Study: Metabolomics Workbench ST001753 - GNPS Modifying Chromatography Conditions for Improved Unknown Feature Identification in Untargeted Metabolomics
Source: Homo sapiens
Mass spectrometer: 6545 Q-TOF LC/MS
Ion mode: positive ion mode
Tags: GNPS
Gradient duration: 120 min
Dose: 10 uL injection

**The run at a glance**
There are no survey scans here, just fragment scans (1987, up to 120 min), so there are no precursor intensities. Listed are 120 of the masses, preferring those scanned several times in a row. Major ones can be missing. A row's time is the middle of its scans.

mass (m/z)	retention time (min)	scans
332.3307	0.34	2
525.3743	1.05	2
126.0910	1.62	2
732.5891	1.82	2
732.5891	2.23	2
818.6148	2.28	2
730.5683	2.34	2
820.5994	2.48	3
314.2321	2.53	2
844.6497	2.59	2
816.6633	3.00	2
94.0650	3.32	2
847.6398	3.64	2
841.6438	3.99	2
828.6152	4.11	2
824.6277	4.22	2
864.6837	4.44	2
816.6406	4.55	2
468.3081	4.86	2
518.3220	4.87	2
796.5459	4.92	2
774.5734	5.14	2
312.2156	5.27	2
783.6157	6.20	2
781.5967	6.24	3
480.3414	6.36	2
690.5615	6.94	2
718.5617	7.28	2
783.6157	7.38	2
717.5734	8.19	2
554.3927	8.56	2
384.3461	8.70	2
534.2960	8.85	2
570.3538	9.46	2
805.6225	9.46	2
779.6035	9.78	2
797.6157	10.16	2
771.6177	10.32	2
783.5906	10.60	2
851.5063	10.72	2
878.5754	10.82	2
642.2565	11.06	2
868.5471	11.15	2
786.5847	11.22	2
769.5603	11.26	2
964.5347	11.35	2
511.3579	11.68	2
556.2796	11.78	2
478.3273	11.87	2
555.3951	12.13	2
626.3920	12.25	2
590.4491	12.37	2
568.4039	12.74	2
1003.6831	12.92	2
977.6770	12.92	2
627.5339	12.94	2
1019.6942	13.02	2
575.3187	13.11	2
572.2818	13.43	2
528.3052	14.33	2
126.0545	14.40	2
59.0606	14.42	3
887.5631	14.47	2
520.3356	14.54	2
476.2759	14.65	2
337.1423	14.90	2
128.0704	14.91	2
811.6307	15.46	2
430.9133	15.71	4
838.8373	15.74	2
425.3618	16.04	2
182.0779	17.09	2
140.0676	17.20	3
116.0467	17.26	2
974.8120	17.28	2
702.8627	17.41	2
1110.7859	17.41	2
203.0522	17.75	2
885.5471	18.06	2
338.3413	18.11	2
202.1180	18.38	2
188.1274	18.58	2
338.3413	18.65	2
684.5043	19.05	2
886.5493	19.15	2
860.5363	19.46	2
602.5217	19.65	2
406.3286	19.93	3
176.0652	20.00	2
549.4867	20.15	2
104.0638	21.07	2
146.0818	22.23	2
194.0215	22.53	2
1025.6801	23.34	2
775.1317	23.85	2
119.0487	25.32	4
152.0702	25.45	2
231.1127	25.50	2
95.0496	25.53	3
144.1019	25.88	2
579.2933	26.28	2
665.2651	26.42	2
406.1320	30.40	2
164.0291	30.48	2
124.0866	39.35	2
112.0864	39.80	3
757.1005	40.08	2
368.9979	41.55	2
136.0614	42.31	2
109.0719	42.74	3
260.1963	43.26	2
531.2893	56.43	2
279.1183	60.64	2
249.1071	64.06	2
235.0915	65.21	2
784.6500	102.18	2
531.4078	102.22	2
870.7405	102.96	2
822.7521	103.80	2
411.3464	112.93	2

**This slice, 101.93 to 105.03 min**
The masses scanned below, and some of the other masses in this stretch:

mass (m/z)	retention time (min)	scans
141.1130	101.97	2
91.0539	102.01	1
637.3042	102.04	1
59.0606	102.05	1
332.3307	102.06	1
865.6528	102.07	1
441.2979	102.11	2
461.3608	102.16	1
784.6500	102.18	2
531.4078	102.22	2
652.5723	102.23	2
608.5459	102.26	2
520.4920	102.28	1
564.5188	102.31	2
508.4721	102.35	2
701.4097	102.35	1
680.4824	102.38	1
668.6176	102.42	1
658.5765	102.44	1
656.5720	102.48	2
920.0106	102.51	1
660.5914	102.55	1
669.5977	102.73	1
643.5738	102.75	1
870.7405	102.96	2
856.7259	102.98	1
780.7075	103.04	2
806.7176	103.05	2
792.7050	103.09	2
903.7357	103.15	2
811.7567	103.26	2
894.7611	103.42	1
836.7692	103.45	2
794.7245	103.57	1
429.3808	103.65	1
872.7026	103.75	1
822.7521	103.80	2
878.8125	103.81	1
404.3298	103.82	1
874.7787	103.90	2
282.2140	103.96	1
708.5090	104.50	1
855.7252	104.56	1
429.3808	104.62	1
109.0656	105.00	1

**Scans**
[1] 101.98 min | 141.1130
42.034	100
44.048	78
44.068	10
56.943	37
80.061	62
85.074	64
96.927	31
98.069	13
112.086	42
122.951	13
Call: The ion is C6H13N4+. This scan alone may not settle the call. Much of the strong signal is not assigned to this ion.

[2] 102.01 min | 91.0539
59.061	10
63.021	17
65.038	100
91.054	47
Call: The ion is C7H7+.
Fragment ions: 65.038: C5H5+; 91.054: precursor

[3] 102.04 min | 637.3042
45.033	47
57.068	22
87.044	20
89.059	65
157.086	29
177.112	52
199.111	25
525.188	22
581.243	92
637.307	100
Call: Precursor loses C4H8 to 581.243. Fragments with one fitting formula: 157.086 C8H13O3+, 89.059 C4H9O2+, 87.044 C4H7O2+, 45.033 C2H5O+. No formula scored well. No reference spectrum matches.

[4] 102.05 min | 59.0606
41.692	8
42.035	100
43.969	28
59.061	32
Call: Tentative composition C2H7N2+.
Fragment ions: 42.035: C2H4N+; 59.061: precursor
Candidates for C2H6N2 [M+H]+, with the chance of each: Acetamidine, CC(=N)N (0.28); other (0.72)

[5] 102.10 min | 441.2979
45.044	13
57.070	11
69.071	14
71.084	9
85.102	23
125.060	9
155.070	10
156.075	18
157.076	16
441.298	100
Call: Tentative composition C28H41O4+. This spectrum alone may not be enough to confirm it.

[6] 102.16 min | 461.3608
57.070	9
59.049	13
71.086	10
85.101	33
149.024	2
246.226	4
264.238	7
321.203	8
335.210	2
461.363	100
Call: Tentative composition C29H49O4+.
Fragment ions: 57.070: C4H9+; 59.049: C3H7O+; 71.086: C5H11+; 85.101: C6H13+; 149.024: C8H5O3+; 461.363: precursor
Candidates for C29H48O4 [M+H]+, with the chance of each: CC(C)CCCCCCCCCCOC(=O)c1ccccc1C(=O)OCCCCCC(C)C (0.14); CC(C)CCCCCCCCOC(=O)c1ccccc1C(=O)OCCCCCCCC(C)C (0.04); other (0.82)

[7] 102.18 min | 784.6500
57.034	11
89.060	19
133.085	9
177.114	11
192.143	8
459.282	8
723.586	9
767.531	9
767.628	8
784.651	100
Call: Precursor loses NH3 to 767.628. Fragments with one fitting formula: 89.060 C4H9O2+, 57.034 C3H5O+. No formula scored well. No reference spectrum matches.

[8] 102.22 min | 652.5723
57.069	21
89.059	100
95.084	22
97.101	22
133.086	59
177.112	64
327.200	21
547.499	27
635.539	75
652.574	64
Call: Fragments with one fitting formula: 97.101 C7H13+, 89.059 C4H9O2+, 57.069 C4H9+. No formula scored well. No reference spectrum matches.

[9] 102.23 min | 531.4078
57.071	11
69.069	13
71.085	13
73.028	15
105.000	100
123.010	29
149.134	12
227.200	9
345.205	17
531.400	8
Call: C30H59O5S+; most likely C30H58O5S as [M+H]+. No structure assigned. Class: Carboxylic acids and derivatives.
Fragment ions: 57.071: C4H9+; 69.069: C5H9+; 71.085: C5H11+; 73.028: C3H5O2+; 105.000: C3H5O2S+; 123.010: C3H7O3S+; 227.200: C14H27O2+

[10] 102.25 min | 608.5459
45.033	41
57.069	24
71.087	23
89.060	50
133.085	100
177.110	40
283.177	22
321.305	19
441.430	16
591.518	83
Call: C34H74NO7+; most likely C34H70O7 as [M+NH4]+. No structure assigned.
Fragment ions: 45.033: C2H5O+; 71.087: C5H11+; 591.518: C34H71O7+
Candidates for C34H70O7 [M+NH4]+, with the chance of each: CCCCCCCCCCCCOCCOCCOCCOCCOCCOCCOCCCCCCCCCC (0.21); CCCCCCCCCCCCCCCCCCOCCOCCOCCOCCOCCOCCOCCCC (0.15); CCCCCCCCCCCCCCCOCCOCCOCCOCCOCCOCCOCCCCCCC (0.07); CCCCCCCCCCCCCCCCOCCOCCOCCOCCOCCOCCOCCCCCC (0.04); other (0.53)

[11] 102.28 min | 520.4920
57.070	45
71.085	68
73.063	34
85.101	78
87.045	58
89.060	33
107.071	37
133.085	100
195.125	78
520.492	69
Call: Fragments with one fitting formula: 107.071 C4H11O3+, 89.060 C4H9O2+, 85.101 C6H13+, 71.085 C5H11+, 57.070 C4H9+. No formula scored well. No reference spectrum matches.

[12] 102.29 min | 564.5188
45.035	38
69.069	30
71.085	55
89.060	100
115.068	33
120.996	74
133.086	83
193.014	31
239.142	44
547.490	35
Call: C32H70NO6+; most likely C32H66O6 as [M+NH4]+. No structure assigned.

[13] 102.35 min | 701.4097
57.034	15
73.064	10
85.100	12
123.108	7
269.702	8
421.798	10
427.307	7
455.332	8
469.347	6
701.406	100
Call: Fragments with one fitting formula: 85.100 C6H13+, 57.034 C3H5O+. No formula scored well. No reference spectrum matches.

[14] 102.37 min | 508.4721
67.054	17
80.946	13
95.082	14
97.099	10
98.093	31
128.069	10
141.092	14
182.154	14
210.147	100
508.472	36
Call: Fragments with one fitting formula: 67.054 C5H7+. No formula scored well. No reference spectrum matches.

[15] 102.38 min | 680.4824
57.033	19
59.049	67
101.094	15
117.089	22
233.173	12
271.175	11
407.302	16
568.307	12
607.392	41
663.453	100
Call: Tentatively Tris(2,4-di-tert-butylphenyl)phosphate, CC(C)(C)c1ccc(OP(=O)(Oc2ccc(C(C)(C)C)cc2C(C)(C)C)Oc2ccc(C(C)(C)C)cc2C(C)(C)C)c(C(C)(C)C)c1 (C42H63O4P, [M+NH4]+). This scan alone may not settle the call.
Fragment ions: 57.033: C3H5O+; 59.049: C3H7O+; 607.392: C38H56O4P+; 663.453: C42H64O4P+
Candidates for C42H63O4P [M+NH4]+, with the chance of each: Tris(2,4-di-tert-butylphenyl)phosphate, CC(C)(C)c1ccc(OP(=O)(Oc2ccc(C(C)(C)C)cc2C(C)(C)C)Oc2ccc(C(C)(C)C)cc2C(C)(C)C)c(C(C)(C)C)c1 (0.57); other (0.43)

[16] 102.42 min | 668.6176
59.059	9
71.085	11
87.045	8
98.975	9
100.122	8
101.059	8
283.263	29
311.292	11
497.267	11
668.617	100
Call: Tentative composition C41H82NO5+.

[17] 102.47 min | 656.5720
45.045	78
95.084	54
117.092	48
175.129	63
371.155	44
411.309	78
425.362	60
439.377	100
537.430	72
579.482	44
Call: No formula scored well. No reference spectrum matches.

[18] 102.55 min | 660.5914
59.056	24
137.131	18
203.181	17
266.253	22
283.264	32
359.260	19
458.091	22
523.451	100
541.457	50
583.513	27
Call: No formula scored well. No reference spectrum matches.

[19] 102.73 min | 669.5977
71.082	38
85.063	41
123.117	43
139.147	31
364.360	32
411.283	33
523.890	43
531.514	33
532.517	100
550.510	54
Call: Fragments with one fitting formula: 139.147 C10H19+, 123.117 C9H15+. No formula scored well. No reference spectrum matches.

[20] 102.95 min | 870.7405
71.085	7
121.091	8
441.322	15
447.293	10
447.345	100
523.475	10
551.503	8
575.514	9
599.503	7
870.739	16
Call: Fragments with one fitting formula: 71.085 C5H11+. No formula scored well. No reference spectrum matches.

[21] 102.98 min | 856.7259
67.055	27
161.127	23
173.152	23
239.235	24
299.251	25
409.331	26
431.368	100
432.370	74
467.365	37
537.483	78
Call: Fragments with one fitting formula: 67.055 C5H7+. No formula scored well. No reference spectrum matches.

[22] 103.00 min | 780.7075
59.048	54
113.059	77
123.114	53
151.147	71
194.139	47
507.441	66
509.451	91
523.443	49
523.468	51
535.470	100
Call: Tentative composition C48H94NO6+.

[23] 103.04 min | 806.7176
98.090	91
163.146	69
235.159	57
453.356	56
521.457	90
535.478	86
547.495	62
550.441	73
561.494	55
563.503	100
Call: Tentative composition C50H96NO6+.

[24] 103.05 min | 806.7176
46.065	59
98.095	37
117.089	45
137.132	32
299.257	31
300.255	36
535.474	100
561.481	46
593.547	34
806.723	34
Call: Tentative composition C50H96NO6+. This scan alone may not settle the call.

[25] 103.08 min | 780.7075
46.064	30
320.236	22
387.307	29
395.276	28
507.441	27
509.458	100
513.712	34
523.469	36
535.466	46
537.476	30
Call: Tentative composition C48H94NO6+.

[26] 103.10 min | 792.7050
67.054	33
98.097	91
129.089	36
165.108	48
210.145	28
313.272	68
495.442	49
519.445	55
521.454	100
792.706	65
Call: The ion is C49H94NO6+.

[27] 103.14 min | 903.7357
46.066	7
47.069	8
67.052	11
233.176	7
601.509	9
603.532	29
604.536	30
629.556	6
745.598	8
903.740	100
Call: Fragments with one fitting formula: 46.066 C2H8N+. No formula scored well. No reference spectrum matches.

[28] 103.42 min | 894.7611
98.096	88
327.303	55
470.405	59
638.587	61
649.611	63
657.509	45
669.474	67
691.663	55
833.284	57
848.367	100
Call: Fragments with one fitting formula: 98.096 C6H12N+. No formula scored well. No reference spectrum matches.

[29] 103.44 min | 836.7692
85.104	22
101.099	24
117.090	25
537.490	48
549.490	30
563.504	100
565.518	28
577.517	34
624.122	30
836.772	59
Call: triacylglycerol; TG 49:1; C52H98O6; [M+NH4]+.
Fragment ions: 117.090: C6H13O2+; 537.490: C34H65O4+; 549.490: C35H65O4+; 563.504: C36H67O4+; 565.518: C36H69O4+; 577.517: C37H69O4+; 836.772: precursor

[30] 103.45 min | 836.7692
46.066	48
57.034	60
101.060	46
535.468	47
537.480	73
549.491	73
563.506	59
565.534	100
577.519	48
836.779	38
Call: The ion is C52H102NO6+. This scan alone may not settle the call.

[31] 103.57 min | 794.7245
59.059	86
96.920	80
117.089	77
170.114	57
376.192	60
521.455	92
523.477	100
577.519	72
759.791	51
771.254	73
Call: Tentative composition C49H96NO6+. Much of the strong signal is not assigned to this ion.

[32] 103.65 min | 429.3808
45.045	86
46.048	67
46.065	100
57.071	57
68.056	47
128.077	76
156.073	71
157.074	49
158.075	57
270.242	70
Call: Fragments with one fitting formula: 57.071 C4H9+, 46.065 C2H8N+. No formula scored well. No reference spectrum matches.

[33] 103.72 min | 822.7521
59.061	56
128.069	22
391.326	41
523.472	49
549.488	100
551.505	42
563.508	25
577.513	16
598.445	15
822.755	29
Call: Tentative composition C51H100NO6+. Class: Glycerolipids. This scan alone may not settle the call.
Fragment ions: 391.326: C28H41N+•; 523.472: C33H63O4+; 549.488: C35H65O4+; 551.505: C35H67O4+; 822.755: precursor

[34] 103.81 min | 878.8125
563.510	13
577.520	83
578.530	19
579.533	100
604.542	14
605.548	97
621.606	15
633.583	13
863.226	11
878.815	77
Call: The ion is C55H108NO6+. Class: Glycerolipids.
Fragment ions: 577.520: C37H69O4+; 579.533: C37H71O4+; 604.542: C39H72O4+•; 605.548: C39H73O4+; 633.583: C41H77O4+; 878.815: precursor

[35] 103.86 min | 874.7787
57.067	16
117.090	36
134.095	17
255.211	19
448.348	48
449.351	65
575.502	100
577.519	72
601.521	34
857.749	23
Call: Tentative composition C55H104NO6+. Class: Glycerolipids.
Fragment ions: 117.090: C6H13O2+; 255.211: C19H27+; 449.351: C27H47NO4+•; 575.502: C37H67O4+; 577.519: C37H69O4+; 601.521: C39H69O4+

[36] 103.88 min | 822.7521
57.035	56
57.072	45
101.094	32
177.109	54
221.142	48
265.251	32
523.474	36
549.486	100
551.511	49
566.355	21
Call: Tentative composition C51H100NO6+.

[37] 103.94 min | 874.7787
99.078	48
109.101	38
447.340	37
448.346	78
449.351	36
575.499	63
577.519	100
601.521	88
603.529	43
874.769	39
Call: Tentative composition C55H104NO6+. Class: Glycerolipids.
Fragment ions: 109.101: C8H13+; 575.499: C37H67O4+; 577.519: C37H69O4+; 601.521: C39H69O4+

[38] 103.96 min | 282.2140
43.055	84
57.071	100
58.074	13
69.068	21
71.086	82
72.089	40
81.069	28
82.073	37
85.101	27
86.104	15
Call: Fragments with one fitting formula: 85.101 C6H13+, 81.069 C6H9+, 71.086 C5H11+, 57.071 C4H9+, 43.055 C3H7+. No formula scored well. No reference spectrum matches.

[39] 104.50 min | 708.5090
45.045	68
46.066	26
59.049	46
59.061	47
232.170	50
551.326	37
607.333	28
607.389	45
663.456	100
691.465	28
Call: Precursor loses C2H7N to 663.456. Fragments with one fitting formula: 59.061 C2H7N2+, 59.049 C3H7O+, 46.066 C2H8N+. No formula scored well. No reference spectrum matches.

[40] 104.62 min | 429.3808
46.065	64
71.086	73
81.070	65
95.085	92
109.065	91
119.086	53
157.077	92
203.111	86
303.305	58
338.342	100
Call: Fragments with one fitting formula: 119.086 C9H11+, 109.065 C7H9O+, 95.085 C7H11+, 81.070 C6H9+, 71.086 C5H11+, 46.065 C2H8N+. Formula candidates: C28H49N2O+ 0.13. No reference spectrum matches.

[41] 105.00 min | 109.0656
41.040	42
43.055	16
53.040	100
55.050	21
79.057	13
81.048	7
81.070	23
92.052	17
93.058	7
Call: Precursor loses CO to 81.070. Fragments with one fitting formula: 81.070 C6H9+, 43.055 C3H7+, 41.040 C3H5+. No formula scored well. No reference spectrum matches.

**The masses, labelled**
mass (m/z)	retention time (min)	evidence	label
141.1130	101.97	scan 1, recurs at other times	probably C6H13N4+ (the spectrum may be mixed) (perhaps background, or a peak's tail)
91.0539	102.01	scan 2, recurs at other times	C7H7+ (perhaps background, or a peak's tail)
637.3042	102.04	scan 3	unlabelled
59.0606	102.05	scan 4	tentatively C2H7N2+
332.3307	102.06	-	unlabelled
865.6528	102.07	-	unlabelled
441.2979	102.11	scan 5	tentatively C28H41O4+
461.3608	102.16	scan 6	tentatively C29H49O4+
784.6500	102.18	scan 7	unlabelled
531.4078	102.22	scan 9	probably C30H58O5S [M+H]+
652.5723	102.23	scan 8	unlabelled
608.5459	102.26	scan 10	probably C34H70O7 [M+NH4]+
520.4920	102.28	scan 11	unlabelled
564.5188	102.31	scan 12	probably C32H66O6 [M+NH4]+
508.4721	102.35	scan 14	unlabelled
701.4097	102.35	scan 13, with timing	probably [M+K]+ of the molecule that gives 680.4824 (tentatively Tris(2,4-di-tert-butylphenyl)phosphate), usually a lab contaminant
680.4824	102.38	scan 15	tentatively Tris(2,4-di-tert-butylphenyl)phosphate, C42H63O4P [M+NH4]+, usually a lab contaminant
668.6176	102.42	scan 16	tentatively C41H82NO5+
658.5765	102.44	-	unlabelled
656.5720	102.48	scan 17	unlabelled
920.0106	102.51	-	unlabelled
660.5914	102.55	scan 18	unlabelled
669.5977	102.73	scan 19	unlabelled
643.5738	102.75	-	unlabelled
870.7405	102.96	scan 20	unlabelled
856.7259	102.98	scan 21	unlabelled
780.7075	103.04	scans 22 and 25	tentatively C48H94NO6+
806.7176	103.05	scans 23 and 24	tentatively C50H96NO6+
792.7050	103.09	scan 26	probably C49H94NO6+
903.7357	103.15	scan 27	unlabelled
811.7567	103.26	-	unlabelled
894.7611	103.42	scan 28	unlabelled
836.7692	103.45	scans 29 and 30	TG 49:1, C52H98O6 [M+NH4]+
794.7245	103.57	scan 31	tentatively C49H96NO6+ (the spectrum may be mixed)
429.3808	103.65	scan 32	unlabelled
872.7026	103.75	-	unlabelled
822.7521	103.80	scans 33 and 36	tentatively C51H100NO6+
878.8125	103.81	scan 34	C55H108NO6+
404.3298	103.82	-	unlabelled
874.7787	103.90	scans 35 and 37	tentatively C55H104NO6+
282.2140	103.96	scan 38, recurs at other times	unlabelled (perhaps background, or a peak's tail)
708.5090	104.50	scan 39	unlabelled
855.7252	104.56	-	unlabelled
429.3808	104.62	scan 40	unlabelled
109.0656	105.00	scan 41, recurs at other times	unlabelled (perhaps background, or a peak's tail)

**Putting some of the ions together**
- At 102.38 min, 2 masses probably come from one molecule, tentatively Tris(2,4-di-tert-butylphenyl)phosphate (C42H63O4P), usually a lab contaminant: 680.4824 [M+NH4]+ and 701.4097 [M+K]+.